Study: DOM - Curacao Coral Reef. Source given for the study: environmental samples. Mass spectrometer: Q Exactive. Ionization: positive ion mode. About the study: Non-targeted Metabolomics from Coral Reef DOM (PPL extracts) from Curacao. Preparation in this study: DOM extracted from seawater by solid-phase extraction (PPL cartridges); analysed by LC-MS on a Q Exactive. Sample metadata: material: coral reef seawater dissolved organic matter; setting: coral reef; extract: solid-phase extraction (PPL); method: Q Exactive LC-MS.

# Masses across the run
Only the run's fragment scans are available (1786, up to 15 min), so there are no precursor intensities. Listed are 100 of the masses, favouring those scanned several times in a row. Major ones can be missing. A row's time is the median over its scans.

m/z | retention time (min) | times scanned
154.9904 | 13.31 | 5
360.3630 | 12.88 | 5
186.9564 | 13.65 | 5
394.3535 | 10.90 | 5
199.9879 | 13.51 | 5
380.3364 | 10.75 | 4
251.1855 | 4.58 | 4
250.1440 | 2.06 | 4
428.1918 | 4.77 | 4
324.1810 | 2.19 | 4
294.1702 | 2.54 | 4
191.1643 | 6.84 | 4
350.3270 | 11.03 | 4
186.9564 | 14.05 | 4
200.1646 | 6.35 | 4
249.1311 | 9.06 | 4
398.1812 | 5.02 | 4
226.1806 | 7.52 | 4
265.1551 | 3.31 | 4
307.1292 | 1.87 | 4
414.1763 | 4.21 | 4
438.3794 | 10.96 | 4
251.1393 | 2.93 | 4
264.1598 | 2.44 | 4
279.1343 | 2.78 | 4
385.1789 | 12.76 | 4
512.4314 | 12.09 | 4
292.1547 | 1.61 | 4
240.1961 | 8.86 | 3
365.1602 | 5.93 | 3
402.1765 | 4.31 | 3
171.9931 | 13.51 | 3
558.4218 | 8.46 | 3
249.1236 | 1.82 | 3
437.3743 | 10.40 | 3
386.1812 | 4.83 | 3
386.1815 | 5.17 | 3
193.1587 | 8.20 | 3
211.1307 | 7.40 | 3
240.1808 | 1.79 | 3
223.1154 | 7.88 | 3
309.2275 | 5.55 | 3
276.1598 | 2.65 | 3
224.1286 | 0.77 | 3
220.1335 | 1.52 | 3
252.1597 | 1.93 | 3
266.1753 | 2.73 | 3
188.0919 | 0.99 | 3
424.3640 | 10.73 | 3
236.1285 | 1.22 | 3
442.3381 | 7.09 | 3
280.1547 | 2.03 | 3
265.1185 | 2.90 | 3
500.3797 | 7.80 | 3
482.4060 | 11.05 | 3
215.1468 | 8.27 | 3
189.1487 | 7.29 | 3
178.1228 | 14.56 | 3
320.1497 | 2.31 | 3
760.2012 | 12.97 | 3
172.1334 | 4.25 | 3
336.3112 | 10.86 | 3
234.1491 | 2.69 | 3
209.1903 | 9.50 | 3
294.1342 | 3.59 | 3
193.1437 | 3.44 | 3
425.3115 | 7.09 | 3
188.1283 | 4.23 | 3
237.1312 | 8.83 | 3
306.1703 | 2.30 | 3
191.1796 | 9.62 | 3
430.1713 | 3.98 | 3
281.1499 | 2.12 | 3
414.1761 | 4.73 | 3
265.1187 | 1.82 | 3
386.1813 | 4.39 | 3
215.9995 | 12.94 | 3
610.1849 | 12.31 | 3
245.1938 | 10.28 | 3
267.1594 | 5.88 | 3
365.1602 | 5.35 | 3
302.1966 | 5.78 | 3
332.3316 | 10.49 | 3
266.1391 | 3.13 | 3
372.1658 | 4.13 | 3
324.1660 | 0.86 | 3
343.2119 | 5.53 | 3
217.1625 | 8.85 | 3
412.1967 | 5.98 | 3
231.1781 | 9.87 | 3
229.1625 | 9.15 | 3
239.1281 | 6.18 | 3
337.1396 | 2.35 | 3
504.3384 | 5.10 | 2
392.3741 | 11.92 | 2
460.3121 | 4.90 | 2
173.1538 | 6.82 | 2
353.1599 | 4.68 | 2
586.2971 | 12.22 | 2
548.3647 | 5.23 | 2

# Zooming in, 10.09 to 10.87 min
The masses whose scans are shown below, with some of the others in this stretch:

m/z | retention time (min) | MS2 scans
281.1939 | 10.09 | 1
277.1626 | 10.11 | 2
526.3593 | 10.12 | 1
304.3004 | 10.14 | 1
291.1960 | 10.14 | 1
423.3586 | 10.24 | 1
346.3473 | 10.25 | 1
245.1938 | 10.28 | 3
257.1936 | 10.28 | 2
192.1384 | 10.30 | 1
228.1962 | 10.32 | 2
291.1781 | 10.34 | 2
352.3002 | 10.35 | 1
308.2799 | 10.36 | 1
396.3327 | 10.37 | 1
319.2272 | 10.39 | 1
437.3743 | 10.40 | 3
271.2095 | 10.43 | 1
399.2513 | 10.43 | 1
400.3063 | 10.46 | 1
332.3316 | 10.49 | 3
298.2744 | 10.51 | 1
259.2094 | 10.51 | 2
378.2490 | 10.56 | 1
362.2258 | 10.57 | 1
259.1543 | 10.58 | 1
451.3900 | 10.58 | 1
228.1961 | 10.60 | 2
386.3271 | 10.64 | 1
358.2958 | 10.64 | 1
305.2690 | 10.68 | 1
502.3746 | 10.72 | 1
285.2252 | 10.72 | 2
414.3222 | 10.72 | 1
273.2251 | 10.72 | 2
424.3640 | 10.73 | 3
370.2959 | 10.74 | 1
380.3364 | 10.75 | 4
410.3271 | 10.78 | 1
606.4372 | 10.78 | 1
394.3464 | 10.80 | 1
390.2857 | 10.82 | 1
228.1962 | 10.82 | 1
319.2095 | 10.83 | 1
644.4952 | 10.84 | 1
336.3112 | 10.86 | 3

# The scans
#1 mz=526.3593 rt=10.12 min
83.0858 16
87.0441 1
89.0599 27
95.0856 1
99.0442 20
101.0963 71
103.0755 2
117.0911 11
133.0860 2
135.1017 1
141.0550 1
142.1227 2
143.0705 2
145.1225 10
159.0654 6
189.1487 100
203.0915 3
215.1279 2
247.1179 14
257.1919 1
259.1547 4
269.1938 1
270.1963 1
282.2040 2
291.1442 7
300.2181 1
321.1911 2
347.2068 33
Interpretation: Tentatively bis[2-[2-(2-butoxyethoxy)ethoxy]ethyl] pentanedioate, CCCCOCCOCCOCCOC(=O)CCCC(=O)OCCOCCOCCOCCCC or a related isomer (C25H48O10, [M+NH4]+).
Peak formulas, by exact mass:
  m/z 247.1179 C11H19O6+
  m/z 189.1487 C10H21O3+
  m/z 159.0654 C7H11O4+
  m/z 145.1225 C8H17O2+
  m/z 117.0911 C6H13O2+
  m/z 101.0963 C6H13O+
  m/z 99.0442 C5H7O2+
  m/z 89.0599 C4H9O2+
  m/z 83.0858 C6H11+
Possible structures for C25H48O10 [M+NH4]+ (probability):
  bis[2-[2-(2-butoxyethoxy)ethoxy]ethyl] pentanedioate, CCCCOCCOCCOCCOC(=O)CCCC(=O)OCCOCCOCCOCCCC (18%)
  not listed (82%)

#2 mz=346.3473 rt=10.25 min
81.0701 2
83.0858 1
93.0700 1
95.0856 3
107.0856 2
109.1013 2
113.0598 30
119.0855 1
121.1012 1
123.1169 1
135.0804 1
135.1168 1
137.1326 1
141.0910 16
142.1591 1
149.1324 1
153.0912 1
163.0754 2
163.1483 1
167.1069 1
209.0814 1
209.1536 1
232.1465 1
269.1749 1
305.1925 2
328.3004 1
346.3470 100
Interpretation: Fragments with one fitting formula: 141.0910 C8H13O2+, 113.0598 C6H9O2+, 109.1013 C8H13+, 107.0856 C8H11+, 95.0856 C7H11+, 81.0701 C6H9+. No formula scored well. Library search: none.

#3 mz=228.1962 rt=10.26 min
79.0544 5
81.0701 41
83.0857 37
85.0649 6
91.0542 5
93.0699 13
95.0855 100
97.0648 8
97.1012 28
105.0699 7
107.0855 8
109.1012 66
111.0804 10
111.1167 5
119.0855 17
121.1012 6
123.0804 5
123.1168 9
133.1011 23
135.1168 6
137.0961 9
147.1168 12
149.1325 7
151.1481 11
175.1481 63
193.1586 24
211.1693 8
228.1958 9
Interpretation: Ion formula C13H26NO2+; adduct and structure open. Class: Fatty Acyls.
Peak formulas, by exact mass:
  m/z 228.1958 C13H26NO2+ precursor
  m/z 211.1693 C13H23O2+ loss of NH3
  m/z 193.1586 C13H21O+ loss of H2O + NH3
  m/z 175.1481 C13H19+ loss of 2 H2O + NH3
  m/z 151.1481 C11H19+ loss of C2H7NO2
  m/z 149.1325 C11H17+
  m/z 147.1168 C11H15+
  m/z 135.1168 C10H15+
  m/z 133.1011 C10H13+
  m/z 123.1168 C9H15+
  m/z 123.0804 C8H11O+
  m/z 121.1012 C9H13+
  m/z 119.0855 C9H11+
  m/z 111.1167 C8H15+
  m/z 111.0804 C7H11O+
  m/z 109.1012 C8H13+
  m/z 107.0855 C8H11+
  m/z 105.0699 C8H9+
  m/z 97.1012 C7H13+
  m/z 97.0648 C6H9O+
  m/z 95.0855 C7H11+
  m/z 93.0699 C7H9+
  m/z 91.0542 C7H7+
  m/z 85.0649 C5H9O+
  m/z 83.0857 C6H11+
  m/z 81.0701 C6H9+
  m/z 79.0544 C6H7+

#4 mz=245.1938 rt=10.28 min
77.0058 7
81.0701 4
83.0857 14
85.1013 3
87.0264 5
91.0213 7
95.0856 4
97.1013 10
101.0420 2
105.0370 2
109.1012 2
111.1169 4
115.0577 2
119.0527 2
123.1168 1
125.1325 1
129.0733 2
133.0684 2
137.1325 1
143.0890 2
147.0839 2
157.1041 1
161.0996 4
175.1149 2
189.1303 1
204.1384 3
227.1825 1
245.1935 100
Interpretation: Ion C14H29OS+, likely [M+H]+ of C14H28OS; structure open.
Peak formulas, by exact mass:
  m/z 245.1935 C14H29OS+ precursor
  m/z 227.1825 C14H27S+ loss of H2O
  m/z 189.1303 C10H21OS+ loss of C4H8
  m/z 175.1149 C9H19OS+ loss of C5H10
  m/z 161.0996 C8H17OS+ loss of C6H12
  m/z 157.1041 C9H17S+ loss of C5H12O
  m/z 147.0839 C7H15OS+ loss of C7H14
  m/z 143.0890 C8H15S+
  m/z 133.0684 C6H13OS+
  m/z 129.0733 C7H13S+
  m/z 125.1325 C9H17+
  m/z 123.1168 C9H15+
  m/z 119.0527 C5H11OS+
  m/z 115.0577 C6H11S+
  m/z 111.1169 C8H15+
  m/z 109.1012 C8H13+
  m/z 105.0370 C4H9OS+
  m/z 101.0420 C5H9S+
  m/z 97.1013 C7H13+
  m/z 95.0856 C7H11+
  m/z 91.0213 C3H7OS+
  m/z 87.0264 C4H7S+
  m/z 85.1013 C6H13+
  m/z 83.0857 C6H11+
  m/z 81.0701 C6H9+
  m/z 77.0058 C2H5OS+

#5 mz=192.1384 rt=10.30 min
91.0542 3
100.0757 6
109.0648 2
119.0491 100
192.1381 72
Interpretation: Ion formula C12H18NO+; adduct and structure open. Class: Benzene and substituted derivatives.
Peak formulas, by exact mass:
  m/z 192.1381 C12H18NO+ precursor
  m/z 119.0491 C8H7O+ loss of C4H11N
  m/z 100.0757 C5H10NO+ loss of C7H8

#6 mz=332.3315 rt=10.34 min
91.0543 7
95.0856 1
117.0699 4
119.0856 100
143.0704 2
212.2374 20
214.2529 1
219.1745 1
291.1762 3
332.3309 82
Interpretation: [M]+ of C23H42N; probably dodecyl-[(4-ethylphenyl)methyl]-dimethylazanium, CCCCCCCCCCCC[N+](C)(C)Cc1ccc(CC)cc1 or a near isomer. Class: Benzene and substituted derivatives.
Peak formulas, by exact mass:
  m/z 332.3309 C23H42N+ precursor
  m/z 212.2374 C14H30N+
  m/z 119.0856 C9H11+
  m/z 91.0543 C7H7+

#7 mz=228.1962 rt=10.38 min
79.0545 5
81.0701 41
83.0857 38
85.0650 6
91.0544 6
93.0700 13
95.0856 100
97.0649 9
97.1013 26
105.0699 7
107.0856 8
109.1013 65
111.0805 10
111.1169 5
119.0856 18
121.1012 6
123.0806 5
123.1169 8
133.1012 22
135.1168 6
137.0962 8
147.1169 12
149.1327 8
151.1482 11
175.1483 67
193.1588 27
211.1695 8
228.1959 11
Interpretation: Ion formula C13H26NO2+; adduct and structure open. Class: Fatty Acyls.
Peak formulas, by exact mass:
  m/z 228.1959 C13H26NO2+ precursor
  m/z 211.1695 C13H23O2+ loss of NH3
  m/z 193.1588 C13H21O+ loss of H2O + NH3
  m/z 175.1483 C13H19+ loss of 2 H2O + NH3
  m/z 151.1482 C11H19+ loss of C2H7NO2
  m/z 149.1327 C11H17+
  m/z 147.1169 C11H15+
  m/z 135.1168 C10H15+
  m/z 133.1012 C10H13+
  m/z 123.1169 C9H15+
  m/z 123.0806 C8H11O+
  m/z 121.1012 C9H13+
  m/z 119.0856 C9H11+
  m/z 111.1169 C8H15+
  m/z 111.0805 C7H11O+
  m/z 109.1013 C8H13+
  m/z 107.0856 C8H11+
  m/z 105.0699 C8H9+
  m/z 97.1013 C7H13+
  m/z 97.0649 C6H9O+
  m/z 95.0856 C7H11+
  m/z 93.0700 C7H9+
  m/z 91.0544 C7H7+
  m/z 85.0650 C5H9O+
  m/z 83.0857 C6H11+
  m/z 81.0701 C6H9+
  m/z 79.0545 C6H7+

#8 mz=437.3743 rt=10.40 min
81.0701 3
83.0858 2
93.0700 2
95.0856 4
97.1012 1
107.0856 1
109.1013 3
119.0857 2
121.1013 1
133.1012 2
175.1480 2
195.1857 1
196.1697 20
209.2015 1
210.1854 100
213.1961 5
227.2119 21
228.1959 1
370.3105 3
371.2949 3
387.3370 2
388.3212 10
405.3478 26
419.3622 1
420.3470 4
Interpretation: Ion formula C26H49N2O3+; adduct and structure open.
Peak formulas, by exact mass:
  m/z 405.3478 C25H45N2O2+ loss of CH4O
  m/z 388.3212 C25H42NO2+
  m/z 227.2119 C13H27N2O+
  m/z 213.1961 C12H25N2O+
  m/z 210.1854 C13H24NO+
  m/z 196.1697 C12H22NO+
  m/z 95.0856 C7H11+

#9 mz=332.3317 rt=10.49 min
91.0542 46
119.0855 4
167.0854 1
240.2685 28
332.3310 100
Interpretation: [M]+ of C23H42N: Benzyl-dimethyl-tetradecylammonium, CCCCCCCCCCCCCC[N+](C)(C)Cc1ccccc1, or an isomer much like it. Class: Benzene and substituted derivatives.
Peak formulas, by exact mass:
  m/z 332.3310 C23H42N+ precursor
  m/z 240.2685 C16H34N+ loss of C7H8
  m/z 119.0855 C9H11+
  m/z 91.0542 C7H7+
Possible structures for C23H42N [M]+ (probability):
  Benzyl-dimethyl-tetradecylammonium, CCCCCCCCCCCCCC[N+](C)(C)Cc1ccccc1 (49%)
  not listed (51%)

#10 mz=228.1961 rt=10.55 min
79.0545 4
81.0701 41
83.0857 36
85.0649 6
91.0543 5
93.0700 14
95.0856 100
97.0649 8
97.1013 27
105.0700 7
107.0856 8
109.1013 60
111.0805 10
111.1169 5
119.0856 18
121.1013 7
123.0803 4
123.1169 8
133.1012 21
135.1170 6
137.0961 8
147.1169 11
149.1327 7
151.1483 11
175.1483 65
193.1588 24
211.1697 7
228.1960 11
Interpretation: Ion formula C13H26NO2+; adduct and structure open. Class: Fatty Acyls.
Peak formulas, by exact mass:
  m/z 228.1960 C13H26NO2+ precursor
  m/z 211.1697 C13H23O2+ loss of NH3
  m/z 193.1588 C13H21O+ loss of H2O + NH3
  m/z 175.1483 C13H19+ loss of 2 H2O + NH3
  m/z 151.1483 C11H19+ loss of C2H7NO2
  m/z 149.1327 C11H17+
  m/z 147.1169 C11H15+
  m/z 135.1170 C10H15+
  m/z 133.1012 C10H13+
  m/z 123.1169 C9H15+
  m/z 123.0803 C8H11O+
  m/z 121.1013 C9H13+
  m/z 119.0856 C9H11+
  m/z 111.1169 C8H15+
  m/z 111.0805 C7H11O+
  m/z 109.1013 C8H13+
  m/z 107.0856 C8H11+
  m/z 105.0700 C8H9+
  m/z 97.1013 C7H13+
  m/z 97.0649 C6H9O+
  m/z 95.0856 C7H11+
  m/z 93.0700 C7H9+
  m/z 91.0543 C7H7+
  m/z 85.0649 C5H9O+
  m/z 83.0857 C6H11+
  m/z 81.0701 C6H9+
  m/z 79.0545 C6H7+

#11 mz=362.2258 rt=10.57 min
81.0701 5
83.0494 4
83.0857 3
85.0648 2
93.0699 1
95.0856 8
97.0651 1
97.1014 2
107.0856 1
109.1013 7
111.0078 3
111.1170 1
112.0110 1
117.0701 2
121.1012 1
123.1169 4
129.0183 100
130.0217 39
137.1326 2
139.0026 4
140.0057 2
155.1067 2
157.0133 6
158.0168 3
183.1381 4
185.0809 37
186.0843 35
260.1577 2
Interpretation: Tentatively Tributyl citrate, CCCCOC(=O)CC(O)(CC(=O)OCCCC)C(=O)OCCCC or a related isomer (C18H32O7, [M+H]+). The selected precursor is its M+1 isotope peak.

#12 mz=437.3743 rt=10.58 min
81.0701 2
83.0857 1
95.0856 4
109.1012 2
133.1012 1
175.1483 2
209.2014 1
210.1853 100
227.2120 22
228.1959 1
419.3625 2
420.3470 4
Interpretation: Ion formula C26H49N2O3+; adduct and structure open.
Peak formulas, by exact mass:
  m/z 227.2120 C13H27N2O+
  m/z 210.1853 C13H24NO+

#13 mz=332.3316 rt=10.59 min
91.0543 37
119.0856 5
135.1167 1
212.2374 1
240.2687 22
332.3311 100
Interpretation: Ion formula C23H42N+; adduct and structure open. Class: Benzene and substituted derivatives.
Peak formulas, by exact mass:
  m/z 332.3311 C23H42N+ precursor
  m/z 240.2687 C16H34N+ loss of C7H8
  m/z 119.0856 C9H11+
  m/z 91.0543 C7H7+

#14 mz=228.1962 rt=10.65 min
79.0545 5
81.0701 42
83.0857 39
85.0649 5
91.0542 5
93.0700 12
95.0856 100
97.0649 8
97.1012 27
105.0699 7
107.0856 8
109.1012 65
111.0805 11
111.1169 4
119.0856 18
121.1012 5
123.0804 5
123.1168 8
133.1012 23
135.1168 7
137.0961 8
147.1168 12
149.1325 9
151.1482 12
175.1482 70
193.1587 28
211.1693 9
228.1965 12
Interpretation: Ion formula C13H26NO2+; adduct and structure open. Class: Fatty Acyls.
Peak formulas, by exact mass:
  m/z 228.1965 C13H26NO2+ precursor
  m/z 211.1693 C13H23O2+ loss of NH3
  m/z 193.1587 C13H21O+ loss of H2O + NH3
  m/z 175.1482 C13H19+ loss of 2 H2O + NH3
  m/z 151.1482 C11H19+ loss of C2H7NO2
  m/z 149.1325 C11H17+
  m/z 147.1168 C11H15+
  m/z 135.1168 C10H15+
  m/z 133.1012 C10H13+
  m/z 123.1168 C9H15+
  m/z 123.0804 C8H11O+
  m/z 121.1012 C9H13+
  m/z 119.0856 C9H11+
  m/z 111.1169 C8H15+
  m/z 111.0805 C7H11O+
  m/z 109.1012 C8H13+
  m/z 107.0856 C8H11+
  m/z 105.0699 C8H9+
  m/z 97.1012 C7H13+
  m/z 97.0649 C6H9O+
  m/z 95.0856 C7H11+
  m/z 93.0700 C7H9+
  m/z 91.0542 C7H7+
  m/z 85.0649 C5H9O+
  m/z 83.0857 C6H11+
  m/z 81.0701 C6H9+
  m/z 79.0545 C6H7+

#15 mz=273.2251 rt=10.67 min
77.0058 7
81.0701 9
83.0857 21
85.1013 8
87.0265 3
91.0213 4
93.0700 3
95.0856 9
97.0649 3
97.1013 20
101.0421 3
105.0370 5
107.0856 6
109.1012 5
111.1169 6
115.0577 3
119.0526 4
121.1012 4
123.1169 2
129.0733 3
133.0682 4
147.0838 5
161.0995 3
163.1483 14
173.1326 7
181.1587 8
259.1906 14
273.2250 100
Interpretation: Ion C16H33OS+, likely [M+H]+ of C16H32OS; structure open. This scan alone may not settle the call.
Peak formulas, by exact mass:
  m/z 273.2250 C16H33OS+ precursor
  m/z 181.1587 C12H21O+
  m/z 161.0995 C8H17OS+
  m/z 147.0838 C7H15OS+
  m/z 133.0682 C6H13OS+
  m/z 129.0733 C7H13S+
  m/z 123.1169 C9H15+
  m/z 121.1012 C9H13+
  m/z 119.0526 C5H11OS+
  m/z 115.0577 C6H11S+
  m/z 111.1169 C8H15+
  m/z 109.1012 C8H13+
  m/z 107.0856 C8H11+
  m/z 105.0370 C4H9OS+
  m/z 101.0421 C5H9S+
  m/z 97.1013 C7H13+
  m/z 97.0649 C6H9O+
  m/z 95.0856 C7H11+
  m/z 93.0700 C7H9+
  m/z 91.0213 C3H7OS+
  m/z 87.0265 C4H7S+
  m/z 85.1013 C6H13+
  m/z 83.0857 C6H11+
  m/z 81.0701 C6H9+
  m/z 77.0058 C2H5OS+

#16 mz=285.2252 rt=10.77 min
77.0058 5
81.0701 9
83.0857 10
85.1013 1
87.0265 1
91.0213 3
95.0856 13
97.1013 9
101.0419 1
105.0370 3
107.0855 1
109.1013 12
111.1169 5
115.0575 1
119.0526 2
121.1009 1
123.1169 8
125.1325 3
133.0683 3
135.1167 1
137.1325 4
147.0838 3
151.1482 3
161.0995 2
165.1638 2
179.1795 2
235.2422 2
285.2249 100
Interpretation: Ion C17H33OS+, likely [M+H]+ of C17H32OS; structure open.
Peak formulas, by exact mass:
  m/z 285.2249 C17H33OS+ precursor
  m/z 235.2422 C17H31+ loss of H2OS
  m/z 179.1795 C13H23+
  m/z 165.1638 C12H21+
  m/z 161.0995 C8H17OS+
  m/z 151.1482 C11H19+
  m/z 147.0838 C7H15OS+
  m/z 137.1325 C10H17+
  m/z 135.1167 C10H15+
  m/z 133.0683 C6H13OS+
  m/z 125.1325 C9H17+
  m/z 123.1169 C9H15+
  m/z 121.1009 C9H13+
  m/z 119.0526 C5H11OS+
  m/z 115.0575 C6H11S+
  m/z 111.1169 C8H15+
  m/z 109.1013 C8H13+
  m/z 107.0855 C8H11+
  m/z 105.0370 C4H9OS+
  m/z 101.0419 C5H9S+
  m/z 97.1013 C7H13+
  m/z 95.0856 C7H11+
  m/z 91.0213 C3H7OS+
  m/z 87.0265 C4H7S+
  m/z 85.1013 C6H13+
  m/z 83.0857 C6H11+
  m/z 81.0701 C6H9+
  m/z 77.0058 C2H5OS+

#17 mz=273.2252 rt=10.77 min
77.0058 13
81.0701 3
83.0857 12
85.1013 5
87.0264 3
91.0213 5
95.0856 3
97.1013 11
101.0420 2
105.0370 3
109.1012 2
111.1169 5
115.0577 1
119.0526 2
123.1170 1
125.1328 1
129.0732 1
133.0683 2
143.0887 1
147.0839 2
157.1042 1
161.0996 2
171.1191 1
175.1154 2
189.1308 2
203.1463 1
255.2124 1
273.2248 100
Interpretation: Ion C16H33OS+, likely [M+H]+ of C16H32OS; structure open.
Peak formulas, by exact mass:
  m/z 273.2248 C16H33OS+ precursor
  m/z 203.1463 C11H23OS+ loss of C5H10
  m/z 189.1308 C10H21OS+ loss of C6H12
  m/z 175.1154 C9H19OS+ loss of C7H14
  m/z 161.0996 C8H17OS+
  m/z 157.1042 C9H17S+
  m/z 147.0839 C7H15OS+
  m/z 143.0887 C8H15S+
  m/z 133.0683 C6H13OS+
  m/z 129.0732 C7H13S+
  m/z 125.1328 C9H17+
  m/z 123.1170 C9H15+
  m/z 119.0526 C5H11OS+
  m/z 115.0577 C6H11S+
  m/z 111.1169 C8H15+
  m/z 109.1012 C8H13+
  m/z 105.0370 C4H9OS+
  m/z 101.0420 C5H9S+
  m/z 97.1013 C7H13+
  m/z 95.0856 C7H11+
  m/z 91.0213 C3H7OS+
  m/z 87.0264 C4H7S+
  m/z 85.1013 C6H13+
  m/z 83.0857 C6H11+
  m/z 81.0701 C6H9+
  m/z 77.0058 C2H5OS+

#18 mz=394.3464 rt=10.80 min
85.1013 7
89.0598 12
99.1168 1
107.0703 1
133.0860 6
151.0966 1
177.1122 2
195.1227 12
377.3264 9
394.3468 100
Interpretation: Fragments with one fitting formula: 151.0966 C6H15O4+, 133.0860 C6H13O3+, 107.0703 C4H11O3+, 99.1168 C7H15+, 89.0598 C4H9O2+, 85.1013 C6H13+. Often a marker: 133.0860 (polyethylene glycol unit), 89.0598 (polyethylene glycol unit); isomers are possible. No formula scored well. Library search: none.

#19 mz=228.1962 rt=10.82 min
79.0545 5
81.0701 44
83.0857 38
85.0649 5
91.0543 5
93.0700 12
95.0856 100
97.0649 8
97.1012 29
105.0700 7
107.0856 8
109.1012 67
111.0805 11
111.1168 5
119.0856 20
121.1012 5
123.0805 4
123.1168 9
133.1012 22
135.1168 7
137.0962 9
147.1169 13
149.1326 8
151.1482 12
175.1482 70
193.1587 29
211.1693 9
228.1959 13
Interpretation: Ion formula C13H26NO2+; adduct and structure open. Class: Fatty Acyls.
Peak formulas, by exact mass:
  m/z 228.1959 C13H26NO2+ precursor
  m/z 211.1693 C13H23O2+ loss of NH3
  m/z 193.1587 C13H21O+ loss of H2O + NH3
  m/z 175.1482 C13H19+ loss of 2 H2O + NH3
  m/z 151.1482 C11H19+ loss of C2H7NO2
  m/z 149.1326 C11H17+
  m/z 147.1169 C11H15+
  m/z 135.1168 C10H15+
  m/z 133.1012 C10H13+
  m/z 123.1168 C9H15+
  m/z 123.0805 C8H11O+
  m/z 121.1012 C9H13+
  m/z 119.0856 C9H11+
  m/z 111.1168 C8H15+
  m/z 111.0805 C7H11O+
  m/z 109.1012 C8H13+
  m/z 107.0856 C8H11+
  m/z 105.0700 C8H9+
  m/z 97.1012 C7H13+
  m/z 97.0649 C6H9O+
  m/z 95.0856 C7H11+
  m/z 93.0700 C7H9+
  m/z 91.0543 C7H7+
  m/z 85.0649 C5H9O+
  m/z 83.0857 C6H11+
  m/z 81.0701 C6H9+
  m/z 79.0545 C6H7+

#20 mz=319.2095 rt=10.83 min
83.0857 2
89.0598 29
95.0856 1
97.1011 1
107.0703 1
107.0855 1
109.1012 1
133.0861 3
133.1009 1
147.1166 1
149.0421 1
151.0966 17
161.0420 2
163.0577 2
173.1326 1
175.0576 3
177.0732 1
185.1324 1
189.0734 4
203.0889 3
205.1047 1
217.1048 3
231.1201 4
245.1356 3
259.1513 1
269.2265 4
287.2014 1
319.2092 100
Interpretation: Fragments with one fitting formula: 151.0966 C6H15O4+, 89.0598 C4H9O2+, 83.0857 C6H11+. Often a marker: 89.0598 (polyethylene glycol unit); isomers are possible. No formula scored well. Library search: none.

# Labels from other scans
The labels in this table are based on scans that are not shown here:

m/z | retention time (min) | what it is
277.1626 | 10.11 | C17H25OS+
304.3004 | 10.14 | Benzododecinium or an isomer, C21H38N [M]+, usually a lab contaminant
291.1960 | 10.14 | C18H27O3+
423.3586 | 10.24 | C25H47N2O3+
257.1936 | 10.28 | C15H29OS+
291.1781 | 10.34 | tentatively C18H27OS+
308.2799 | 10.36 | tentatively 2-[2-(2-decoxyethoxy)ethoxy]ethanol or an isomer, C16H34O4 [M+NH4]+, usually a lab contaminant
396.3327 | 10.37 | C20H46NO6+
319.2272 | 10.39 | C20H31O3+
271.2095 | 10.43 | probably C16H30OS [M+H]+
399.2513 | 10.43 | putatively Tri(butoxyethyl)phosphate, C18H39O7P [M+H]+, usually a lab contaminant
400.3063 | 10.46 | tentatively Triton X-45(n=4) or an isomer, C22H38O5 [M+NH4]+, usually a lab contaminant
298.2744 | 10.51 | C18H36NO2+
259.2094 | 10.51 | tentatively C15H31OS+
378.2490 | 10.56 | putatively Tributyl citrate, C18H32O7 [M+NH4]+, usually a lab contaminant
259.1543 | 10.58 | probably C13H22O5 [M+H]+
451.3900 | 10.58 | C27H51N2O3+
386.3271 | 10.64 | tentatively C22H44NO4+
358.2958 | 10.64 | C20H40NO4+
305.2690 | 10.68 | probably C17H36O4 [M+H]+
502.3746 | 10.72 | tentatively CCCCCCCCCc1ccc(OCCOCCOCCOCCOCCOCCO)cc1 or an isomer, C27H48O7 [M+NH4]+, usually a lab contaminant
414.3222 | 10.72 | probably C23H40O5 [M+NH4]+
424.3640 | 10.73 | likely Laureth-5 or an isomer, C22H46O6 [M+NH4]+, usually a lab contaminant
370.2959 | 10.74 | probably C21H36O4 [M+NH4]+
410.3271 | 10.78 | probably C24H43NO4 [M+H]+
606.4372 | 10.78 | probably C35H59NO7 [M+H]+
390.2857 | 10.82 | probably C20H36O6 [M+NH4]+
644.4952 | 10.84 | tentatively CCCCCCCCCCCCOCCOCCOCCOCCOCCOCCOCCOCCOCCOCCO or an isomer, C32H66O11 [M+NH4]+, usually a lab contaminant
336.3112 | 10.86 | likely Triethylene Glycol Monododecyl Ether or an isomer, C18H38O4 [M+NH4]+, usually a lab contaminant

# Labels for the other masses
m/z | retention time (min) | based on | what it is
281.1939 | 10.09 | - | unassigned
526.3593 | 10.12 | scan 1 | tentatively bis[2-[2-(2-butoxyethoxy)ethoxy]ethyl] pentanedioate or an isomer, C25H48O10 [M+NH4]+, usually a lab contaminant
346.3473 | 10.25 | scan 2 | unassigned
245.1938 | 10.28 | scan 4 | probably C14H28OS [M+H]+
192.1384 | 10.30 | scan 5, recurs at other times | C12H18NO+ (perhaps background, or a peak's tail)
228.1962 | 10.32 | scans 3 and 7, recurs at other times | C13H26NO2+ (perhaps background, or a peak's tail)
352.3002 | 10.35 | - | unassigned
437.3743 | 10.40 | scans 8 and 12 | C26H49N2O3+
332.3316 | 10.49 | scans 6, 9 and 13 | likely dodecyl-[(4-ethylphenyl)methyl]-dimethylazanium or an isomer, C23H42N [M]+, usually a lab contaminant
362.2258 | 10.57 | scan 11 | perhaps an isotope peak of C18H33O7+
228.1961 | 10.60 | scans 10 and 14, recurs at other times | C13H26NO2+ (perhaps background, or a peak's tail)
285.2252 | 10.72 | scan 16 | probably C17H32OS [M+H]+
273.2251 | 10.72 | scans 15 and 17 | probably C16H32OS [M+H]+
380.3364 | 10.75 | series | likely a PEG-type polymer or detergent, one of a series with steps of C2H4O
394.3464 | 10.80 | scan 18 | unassigned
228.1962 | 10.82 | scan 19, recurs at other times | C13H26NO2+ (perhaps background, or a peak's tail)
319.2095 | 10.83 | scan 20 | unassigned